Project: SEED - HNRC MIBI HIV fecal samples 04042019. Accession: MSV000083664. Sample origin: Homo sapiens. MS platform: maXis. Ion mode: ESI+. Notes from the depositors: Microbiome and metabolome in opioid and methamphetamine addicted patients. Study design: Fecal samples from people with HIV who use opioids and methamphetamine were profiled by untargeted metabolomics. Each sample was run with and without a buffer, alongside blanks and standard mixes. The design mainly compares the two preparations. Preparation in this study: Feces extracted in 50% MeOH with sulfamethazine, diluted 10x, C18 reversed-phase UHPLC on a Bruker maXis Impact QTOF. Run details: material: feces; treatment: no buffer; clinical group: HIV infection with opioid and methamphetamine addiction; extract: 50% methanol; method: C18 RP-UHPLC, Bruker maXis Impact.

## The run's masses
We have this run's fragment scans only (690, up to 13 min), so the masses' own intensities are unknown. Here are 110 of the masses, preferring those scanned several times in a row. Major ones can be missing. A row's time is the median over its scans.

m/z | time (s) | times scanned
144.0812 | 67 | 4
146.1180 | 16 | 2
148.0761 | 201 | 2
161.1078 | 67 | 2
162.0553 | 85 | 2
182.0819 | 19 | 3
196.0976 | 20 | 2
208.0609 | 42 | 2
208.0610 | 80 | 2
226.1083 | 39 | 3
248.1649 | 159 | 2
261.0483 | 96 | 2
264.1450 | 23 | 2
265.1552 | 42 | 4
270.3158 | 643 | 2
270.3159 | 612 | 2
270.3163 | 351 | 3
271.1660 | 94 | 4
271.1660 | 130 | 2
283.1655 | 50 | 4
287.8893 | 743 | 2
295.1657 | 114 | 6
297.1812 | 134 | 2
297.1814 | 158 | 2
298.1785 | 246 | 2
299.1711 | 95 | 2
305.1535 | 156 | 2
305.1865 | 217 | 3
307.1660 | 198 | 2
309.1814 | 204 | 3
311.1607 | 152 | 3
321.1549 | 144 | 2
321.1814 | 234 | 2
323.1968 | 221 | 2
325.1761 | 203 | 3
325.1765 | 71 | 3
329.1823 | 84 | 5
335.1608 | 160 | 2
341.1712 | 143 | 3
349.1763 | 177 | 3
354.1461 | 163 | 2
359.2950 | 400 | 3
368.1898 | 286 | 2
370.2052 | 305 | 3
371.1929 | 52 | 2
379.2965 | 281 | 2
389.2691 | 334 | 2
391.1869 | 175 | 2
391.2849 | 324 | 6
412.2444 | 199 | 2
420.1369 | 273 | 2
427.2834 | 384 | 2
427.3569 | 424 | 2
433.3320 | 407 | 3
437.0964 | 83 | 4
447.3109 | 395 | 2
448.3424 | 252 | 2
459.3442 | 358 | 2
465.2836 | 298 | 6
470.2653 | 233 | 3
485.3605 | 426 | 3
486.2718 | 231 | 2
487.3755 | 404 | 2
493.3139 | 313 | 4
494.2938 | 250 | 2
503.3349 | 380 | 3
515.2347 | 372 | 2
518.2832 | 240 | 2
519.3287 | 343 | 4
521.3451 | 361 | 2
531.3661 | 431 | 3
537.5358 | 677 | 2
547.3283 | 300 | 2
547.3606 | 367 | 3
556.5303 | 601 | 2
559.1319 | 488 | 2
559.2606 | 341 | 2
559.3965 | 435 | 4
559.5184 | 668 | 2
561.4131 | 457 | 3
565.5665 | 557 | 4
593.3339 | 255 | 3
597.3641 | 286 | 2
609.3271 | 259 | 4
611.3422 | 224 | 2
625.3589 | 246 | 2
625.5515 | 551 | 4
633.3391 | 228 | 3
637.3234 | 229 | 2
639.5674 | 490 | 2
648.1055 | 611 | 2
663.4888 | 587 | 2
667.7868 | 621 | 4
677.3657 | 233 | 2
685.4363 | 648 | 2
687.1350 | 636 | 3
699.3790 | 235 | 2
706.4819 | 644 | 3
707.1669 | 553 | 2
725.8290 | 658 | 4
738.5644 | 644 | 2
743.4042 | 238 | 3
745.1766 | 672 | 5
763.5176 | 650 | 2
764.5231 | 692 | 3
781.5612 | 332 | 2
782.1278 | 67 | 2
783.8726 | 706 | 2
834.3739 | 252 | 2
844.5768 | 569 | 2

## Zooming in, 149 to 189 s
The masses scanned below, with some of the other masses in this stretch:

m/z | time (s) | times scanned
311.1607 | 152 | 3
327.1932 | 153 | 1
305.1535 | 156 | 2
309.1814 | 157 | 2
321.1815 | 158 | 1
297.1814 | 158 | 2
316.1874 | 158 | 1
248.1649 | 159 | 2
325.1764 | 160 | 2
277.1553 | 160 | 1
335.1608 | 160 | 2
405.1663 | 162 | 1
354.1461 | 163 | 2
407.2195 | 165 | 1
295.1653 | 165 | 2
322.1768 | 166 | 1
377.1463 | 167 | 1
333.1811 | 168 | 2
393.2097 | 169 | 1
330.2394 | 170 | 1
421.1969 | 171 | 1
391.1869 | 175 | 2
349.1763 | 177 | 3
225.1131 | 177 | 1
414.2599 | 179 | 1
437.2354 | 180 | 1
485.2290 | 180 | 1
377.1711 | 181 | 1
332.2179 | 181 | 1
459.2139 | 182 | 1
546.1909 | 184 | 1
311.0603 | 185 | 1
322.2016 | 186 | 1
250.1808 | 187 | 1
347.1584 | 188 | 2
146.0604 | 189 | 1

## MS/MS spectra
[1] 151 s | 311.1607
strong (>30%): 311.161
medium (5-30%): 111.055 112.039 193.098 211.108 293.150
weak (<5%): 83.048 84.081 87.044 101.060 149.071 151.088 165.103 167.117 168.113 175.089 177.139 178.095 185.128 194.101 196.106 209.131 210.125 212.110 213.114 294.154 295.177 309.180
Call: Best ion formula, uncertain: C15H23N2O5+. (p = 0.59).
Peak formulas, by exact mass: m/z 83.048 C5H7O+ | m/z 87.044 C4H7O2+ | m/z 101.060 C5H9O2+ | m/z 111.055 C5H7N2O+ | m/z 112.039 C5H6NO2+ (loss of C10H17NO3) | m/z 149.071 C8H9N2O+ (loss of C7H14O4) | m/z 193.098 C10H13N2O2+ (loss of C5H10O3) | m/z 211.108 C10H15N2O3+ (loss of C5H8O2) | m/z 293.150 C15H21N2O4+ (loss of H2O) | m/z 311.161 precursor

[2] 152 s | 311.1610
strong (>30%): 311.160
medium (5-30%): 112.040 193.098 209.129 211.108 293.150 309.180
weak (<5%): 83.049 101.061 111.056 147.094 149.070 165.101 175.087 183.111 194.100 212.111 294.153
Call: Best ion formula, uncertain: C15H23N2O5+. (p = 0.59).
Peak formulas, by exact mass: m/z 83.049 C5H7O+ | m/z 101.061 C5H9O2+ | m/z 111.056 C5H7N2O+ | m/z 112.040 C5H6NO2+ (loss of C10H17NO3) | m/z 149.070 C8H9N2O+ (loss of C7H14O4) | m/z 175.087 C10H11N2O+ (loss of C5H12O4) | m/z 193.098 C10H13N2O2+ (loss of C5H10O3) | m/z 209.129 C11H17N2O2+ (loss of C4H6O3) | m/z 211.108 C10H15N2O3+ (loss of C5H8O2) | m/z 293.150 C15H21N2O4+ (loss of H2O) | m/z 311.160 precursor

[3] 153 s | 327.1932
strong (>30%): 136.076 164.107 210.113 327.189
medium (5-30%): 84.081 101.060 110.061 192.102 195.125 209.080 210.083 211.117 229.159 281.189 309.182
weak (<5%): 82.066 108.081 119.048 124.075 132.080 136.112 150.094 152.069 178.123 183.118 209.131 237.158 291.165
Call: Small ions: 164.107 C10H14NO+, 136.076 C8H10NO+, 110.061 C6H8NO+, 101.060 C5H9O2+, 84.081 C5H10N+. Ranked ion formulas (unconfirmed): C16H27N2O5+ 0.42. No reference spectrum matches.

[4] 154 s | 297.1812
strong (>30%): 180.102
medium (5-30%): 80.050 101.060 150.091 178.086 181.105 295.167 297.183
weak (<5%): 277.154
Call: Best ion formula, uncertain: C15H25N2O4+. Another ion of the same compound would help confirm this. (p = 0.57).
Peak formulas, by exact mass: m/z 80.050 C5H6N+ | m/z 101.060 C5H9O2+ (loss of C10H16N2O2) | m/z 150.091 C9H12NO+ (loss of C6H13NO3) | m/z 178.086 C10H12NO2+ (loss of C5H13NO2) | m/z 180.102 C10H14NO2+ (loss of C5H11NO2) | m/z 297.183 precursor

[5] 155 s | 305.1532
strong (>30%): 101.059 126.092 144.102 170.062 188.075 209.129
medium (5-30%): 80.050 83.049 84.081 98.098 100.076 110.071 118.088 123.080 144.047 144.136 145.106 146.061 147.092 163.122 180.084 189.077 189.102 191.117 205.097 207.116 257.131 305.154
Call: Small ions: 147.092 C9H11N2+, 144.102 C7H14NO2+, 126.092 C7H12NO+, 110.071 C5H8N3+, 100.076 C5H10NO+, 84.081 C5H10N+, 80.050 C5H6N+. Ranked ion formulas (unconfirmed): C13H25N2O4S+ 0.30. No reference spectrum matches.

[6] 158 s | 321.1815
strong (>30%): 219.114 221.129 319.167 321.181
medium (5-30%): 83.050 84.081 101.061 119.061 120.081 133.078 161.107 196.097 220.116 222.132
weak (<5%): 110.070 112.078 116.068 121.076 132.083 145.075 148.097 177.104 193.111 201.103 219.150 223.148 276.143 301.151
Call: Best ion formula, uncertain: C17H25N2O4+. (p = 0.50).
Peak formulas, by exact mass: m/z 83.050 C5H7O+ | m/z 84.081 C5H10N+ | m/z 119.061 C7H7N2+ | m/z 120.081 C8H10N+ | m/z 121.076 C7H9N2+ | m/z 148.097 C6H14NO3+ (loss of C11H11NO) | m/z 161.107 C10H13N2+ (loss of C7H12O4) | m/z 196.097 C10H14NO3+ (loss of C7H11NO) | m/z 201.103 C12H13N2O+ (loss of C5H12O3) | m/z 219.114 C12H15N2O2+ (loss of C5H10O2) | m/z 219.150 C13H19N2O+ (loss of C4H6O3) | m/z 221.129 C12H17N2O2+ (loss of C5H8O2) | m/z 321.181 precursor

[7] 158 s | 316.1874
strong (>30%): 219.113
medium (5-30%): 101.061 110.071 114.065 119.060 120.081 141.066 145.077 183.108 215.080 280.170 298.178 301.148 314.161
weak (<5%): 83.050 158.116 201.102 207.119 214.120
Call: Ranked ion formulas (unconfirmed): C14H26N3O5+ 0.81. The first would be C14H25N3O5 as [M+H]+. Assuming C14H26N3O5+: fragment formulas: 298.178 C14H24N3O4+, 219.113 C12H15N2O2+, 201.102 C12H13N2O+, 141.066 C6H9N2O2+, 120.081 C8H10N+, 119.060 C7H7N2+, 114.065 C4H8N3O+, 110.071 C5H8N3+, 101.061 C5H9O2+, 83.050 C5H7O+. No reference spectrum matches.

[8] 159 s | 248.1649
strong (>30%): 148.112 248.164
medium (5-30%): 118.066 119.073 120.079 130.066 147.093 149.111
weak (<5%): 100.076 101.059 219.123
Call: Ion formula C15H22NO2+; adduct and structure open. (p = 1.00).
Peak formulas, by exact mass: m/z 101.059 C5H9O2+ (loss of C10H13N) | m/z 118.066 C8H8N+ (loss of C7H14O2) | m/z 119.073 C8H9N+• | m/z 130.066 C9H8N+ (loss of C6H14O2) | m/z 148.112 C10H14N+ (loss of C5H8O2) | m/z 248.164 precursor

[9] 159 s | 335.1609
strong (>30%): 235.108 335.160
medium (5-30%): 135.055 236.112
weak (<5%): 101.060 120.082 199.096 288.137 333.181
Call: Best ion formula, uncertain: C17H23N2O5+. This scan alone may not settle the call. (p = 0.80).
Peak formulas, by exact mass: m/z 101.060 C5H9O2+ | m/z 120.082 C8H10N+ | m/z 135.055 C7H7N2O+ | m/z 235.108 C12H15N2O3+ (loss of C5H8O2) | m/z 335.160 precursor

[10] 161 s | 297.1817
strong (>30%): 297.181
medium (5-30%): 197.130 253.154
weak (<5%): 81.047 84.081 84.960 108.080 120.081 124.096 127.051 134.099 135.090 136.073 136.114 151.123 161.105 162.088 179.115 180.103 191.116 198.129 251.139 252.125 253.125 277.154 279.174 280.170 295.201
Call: Best ion formula, uncertain: C15H25N2O4+. This scan alone may not settle the call.

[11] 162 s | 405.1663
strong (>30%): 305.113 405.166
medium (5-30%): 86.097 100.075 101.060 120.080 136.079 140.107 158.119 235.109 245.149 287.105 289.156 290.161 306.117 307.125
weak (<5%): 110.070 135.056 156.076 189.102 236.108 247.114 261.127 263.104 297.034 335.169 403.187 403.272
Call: Small ions: 120.080 C8H10N+, 101.060 C5H9O2+, 86.097 C5H12N+. No confident formula. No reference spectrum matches.

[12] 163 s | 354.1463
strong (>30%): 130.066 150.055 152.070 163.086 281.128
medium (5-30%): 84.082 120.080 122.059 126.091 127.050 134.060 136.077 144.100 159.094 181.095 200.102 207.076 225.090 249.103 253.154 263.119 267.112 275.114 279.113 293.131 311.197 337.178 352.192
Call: C19H20N3O4+; most likely C19H19N3O4 as [M+H]+. No structure assigned. (p = 0.84).
Structure candidates for C19H19N3O4 [M+H]+, most likely first: Cc1ncc(CO)c(C2NC(C(=O)O)Cc3c2[nH]c2ccccc32)c1O: 0.46 | Cc1ncc(CO)c(C=NC(Cc2c[nH]c3ccccc23)C(=O)O)c1O: 0.09 | O=C(O)C1=CC(=CC=NC(Cc2c[nH]c3ccccc23)C(=O)O)CCN1: 0.03 | other: 0.42
Peak formulas, by exact mass: m/z 84.082 C5H10N+ | m/z 120.080 C8H10N+ | m/z 126.091 C7H12NO+ | m/z 127.050 C5H7N2O2+ | m/z 130.066 C9H8N+ | m/z 134.060 C8H8NO+ | m/z 150.055 C8H8NO2+ | m/z 152.070 C8H10NO2+ | m/z 163.086 C9H11N2O+ (loss of C10H9NO3) | m/z 225.090 C13H11N3O+• | m/z 249.103 C16H13N2O+ (loss of C3H7NO3) | m/z 263.119 C17H15N2O+ (loss of C2H5NO3) | m/z 267.112 C16H15N2O2+ (loss of C3H5NO2) | m/z 279.113 C17H15N2O2+ (loss of C2H5NO2) | m/z 281.128 C17H17N2O2+ (loss of C2H3NO2)

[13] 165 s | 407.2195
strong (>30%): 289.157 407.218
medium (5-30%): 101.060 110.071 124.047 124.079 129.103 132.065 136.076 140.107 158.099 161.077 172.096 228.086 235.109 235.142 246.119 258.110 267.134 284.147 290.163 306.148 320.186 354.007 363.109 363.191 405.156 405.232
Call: Small ions: 140.107 C8H14NO+, 136.076 C8H10NO+, 129.103 C6H13N2O+, 110.071 C5H8N3+. No confident formula. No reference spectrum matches.

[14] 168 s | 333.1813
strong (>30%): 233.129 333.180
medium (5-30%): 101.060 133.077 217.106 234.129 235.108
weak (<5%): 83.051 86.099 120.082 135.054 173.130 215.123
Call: Ranked ion formulas (unconfirmed): C18H25N2O4+ 0.54. The first would be C18H24N2O4 as [M+H]+. Assuming C18H25N2O4+: fragments: 235.108 C12H15N2O3+, 234.129 C17H16N+, 233.129 C13H17N2O2+, 133.077 C8H9N2+, 120.082 C8H10N+, 101.060 C5H9O2+. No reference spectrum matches.

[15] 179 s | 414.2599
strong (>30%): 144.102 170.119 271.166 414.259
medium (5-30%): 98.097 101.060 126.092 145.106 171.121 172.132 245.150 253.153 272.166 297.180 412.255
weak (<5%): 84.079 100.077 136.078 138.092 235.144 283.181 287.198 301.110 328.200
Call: Small ions: 170.119 C9H16NO2+, 144.102 C7H14NO2+, 126.092 C7H12NO+, 101.060 C5H9O2+, 98.097 C6H12N+. Ranked ion formulas (unconfirmed): C20H36N3O6+ 0.39. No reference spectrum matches.

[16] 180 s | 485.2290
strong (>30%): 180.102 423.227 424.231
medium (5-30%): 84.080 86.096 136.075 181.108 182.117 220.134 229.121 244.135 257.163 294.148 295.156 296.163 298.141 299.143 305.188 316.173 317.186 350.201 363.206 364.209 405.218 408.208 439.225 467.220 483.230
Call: Small ions: 86.096 C5H12N+, 84.080 C5H10N+. No confident formula. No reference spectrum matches.

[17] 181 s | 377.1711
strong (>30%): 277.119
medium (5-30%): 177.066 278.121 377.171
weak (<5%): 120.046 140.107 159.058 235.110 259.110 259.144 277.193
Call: Best ion formula, uncertain: C19H25N2O6+. (p = 0.56).
Peak formulas, by exact mass: m/z 140.107 C8H14NO+ | m/z 177.066 C9H9N2O2+ | m/z 259.144 C15H19N2O2+ (loss of C4H6O4) | m/z 277.119 C14H17N2O4+ (loss of C5H8O2) | m/z 377.171 precursor

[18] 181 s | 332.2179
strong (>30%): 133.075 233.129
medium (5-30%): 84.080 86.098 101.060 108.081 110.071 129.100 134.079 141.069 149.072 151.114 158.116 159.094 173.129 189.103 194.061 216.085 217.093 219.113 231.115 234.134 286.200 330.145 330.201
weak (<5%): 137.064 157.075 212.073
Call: C15H30N3O5+; most likely C15H29N3O5 as [M+H]+. No structure assigned. This scan alone may not settle the call. (p = 0.90).
Structure candidates for C15H29N3O5 [M+H]+, most likely first: Ser-Leu-Leu, CC(C)CC(NC(=O)C(CC(C)C)NC(=O)C(N)CO)C(=O)O: 0.06 | Ser-Leu-Ile, CCC(C)C(NC(=O)C(CC(C)C)NC(=O)C(N)CO)C(=O)O: 0.04 | Ser-Ile-Ile, CCC(C)C(NC(=O)C(NC(=O)C(N)CO)C(C)CC)C(=O)O: 0.04 | Ser-Ile-Leu, CCC(C)C(NC(=O)C(N)CO)C(=O)NC(CC(C)C)C(=O)O: 0.03 | other: 0.83
Peak formulas, by exact mass: m/z 84.080 C5H10N+ | m/z 101.060 C5H9O2+ | m/z 108.081 C7H10N+ | m/z 110.071 C5H8N3+ | m/z 133.075 C8H9N2+ | m/z 141.069 C11H9+ | m/z 149.072 C8H9N2O+ | m/z 173.129 C8H17N2O2+ (loss of C7H13NO3) | m/z 219.113 C12H15N2O2+ | m/z 233.129 C13H17N2O2+

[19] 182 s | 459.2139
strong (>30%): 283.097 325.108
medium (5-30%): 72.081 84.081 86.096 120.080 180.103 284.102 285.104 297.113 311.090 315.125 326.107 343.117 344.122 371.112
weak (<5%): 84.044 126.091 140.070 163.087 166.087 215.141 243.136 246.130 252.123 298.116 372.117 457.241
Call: Small ions: 84.081 C5H10N+, 72.081 C4H10N+. No confident formula. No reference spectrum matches.

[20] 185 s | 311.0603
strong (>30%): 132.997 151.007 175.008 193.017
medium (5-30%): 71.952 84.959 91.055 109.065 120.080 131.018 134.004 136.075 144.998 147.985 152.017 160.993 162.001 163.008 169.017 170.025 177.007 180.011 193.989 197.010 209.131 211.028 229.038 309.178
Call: Probably not a sample metabolite as such: calcium adduct ion, CaC13H18NO3Cl+. (p = 0.50)

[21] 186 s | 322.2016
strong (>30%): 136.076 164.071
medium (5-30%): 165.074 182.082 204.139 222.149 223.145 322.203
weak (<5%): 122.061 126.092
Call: Ion formula C18H28NO4+; adduct and structure open. (p = 0.99).
Peak formulas, by exact mass: m/z 136.076 C8H10NO+ (loss of C10H18O3) | m/z 164.071 C9H10NO2+ (loss of C9H18O2) | m/z 182.082 C9H12NO3+ (loss of C9H16O) | m/z 204.139 C13H18NO+ (loss of C5H10O3) | m/z 222.149 C13H20NO2+ (loss of C5H8O2) | m/z 322.203 precursor

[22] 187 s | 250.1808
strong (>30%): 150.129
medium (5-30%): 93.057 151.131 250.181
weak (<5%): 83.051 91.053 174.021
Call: Ion formula C15H24NO2+; adduct and structure open. (p = 0.93).
Peak formulas, by exact mass: m/z 93.057 C6H7N+• | m/z 150.129 C10H16N+ (loss of C5H8O2) | m/z 250.181 precursor

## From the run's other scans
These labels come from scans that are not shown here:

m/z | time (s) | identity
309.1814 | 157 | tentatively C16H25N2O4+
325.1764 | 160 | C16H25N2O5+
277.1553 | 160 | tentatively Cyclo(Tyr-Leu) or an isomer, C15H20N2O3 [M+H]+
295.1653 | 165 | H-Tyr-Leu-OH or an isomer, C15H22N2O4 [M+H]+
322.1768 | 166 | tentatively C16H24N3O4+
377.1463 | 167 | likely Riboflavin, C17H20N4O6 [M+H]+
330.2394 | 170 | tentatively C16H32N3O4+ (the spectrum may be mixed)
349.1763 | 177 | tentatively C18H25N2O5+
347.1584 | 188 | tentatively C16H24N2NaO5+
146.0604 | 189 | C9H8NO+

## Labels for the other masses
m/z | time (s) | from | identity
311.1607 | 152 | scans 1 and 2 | tentatively C15H23N2O5+
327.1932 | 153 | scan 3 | unassigned
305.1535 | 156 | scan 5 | unassigned
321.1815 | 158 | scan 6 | tentatively C17H25N2O4+
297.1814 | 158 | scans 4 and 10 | tentatively C15H25N2O4+
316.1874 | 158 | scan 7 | unassigned
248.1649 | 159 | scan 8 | C15H22NO2+
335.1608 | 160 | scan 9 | tentatively C17H23N2O5+
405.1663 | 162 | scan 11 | unassigned
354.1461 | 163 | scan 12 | probably C19H19N3O4 [M+H]+
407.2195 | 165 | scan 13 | unassigned
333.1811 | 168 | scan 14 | unassigned
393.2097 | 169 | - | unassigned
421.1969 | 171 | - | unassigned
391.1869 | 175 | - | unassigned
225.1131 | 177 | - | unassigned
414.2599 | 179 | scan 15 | unassigned
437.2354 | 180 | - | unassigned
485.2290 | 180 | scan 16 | unassigned
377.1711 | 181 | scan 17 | tentatively C19H25N2O6+
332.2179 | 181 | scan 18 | probably C15H29N3O5 [M+H]+
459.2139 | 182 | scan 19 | unassigned
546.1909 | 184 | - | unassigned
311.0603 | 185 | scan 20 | probably a calcium adduct ion
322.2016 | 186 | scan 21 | C18H28NO4+
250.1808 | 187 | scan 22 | C15H24NO2+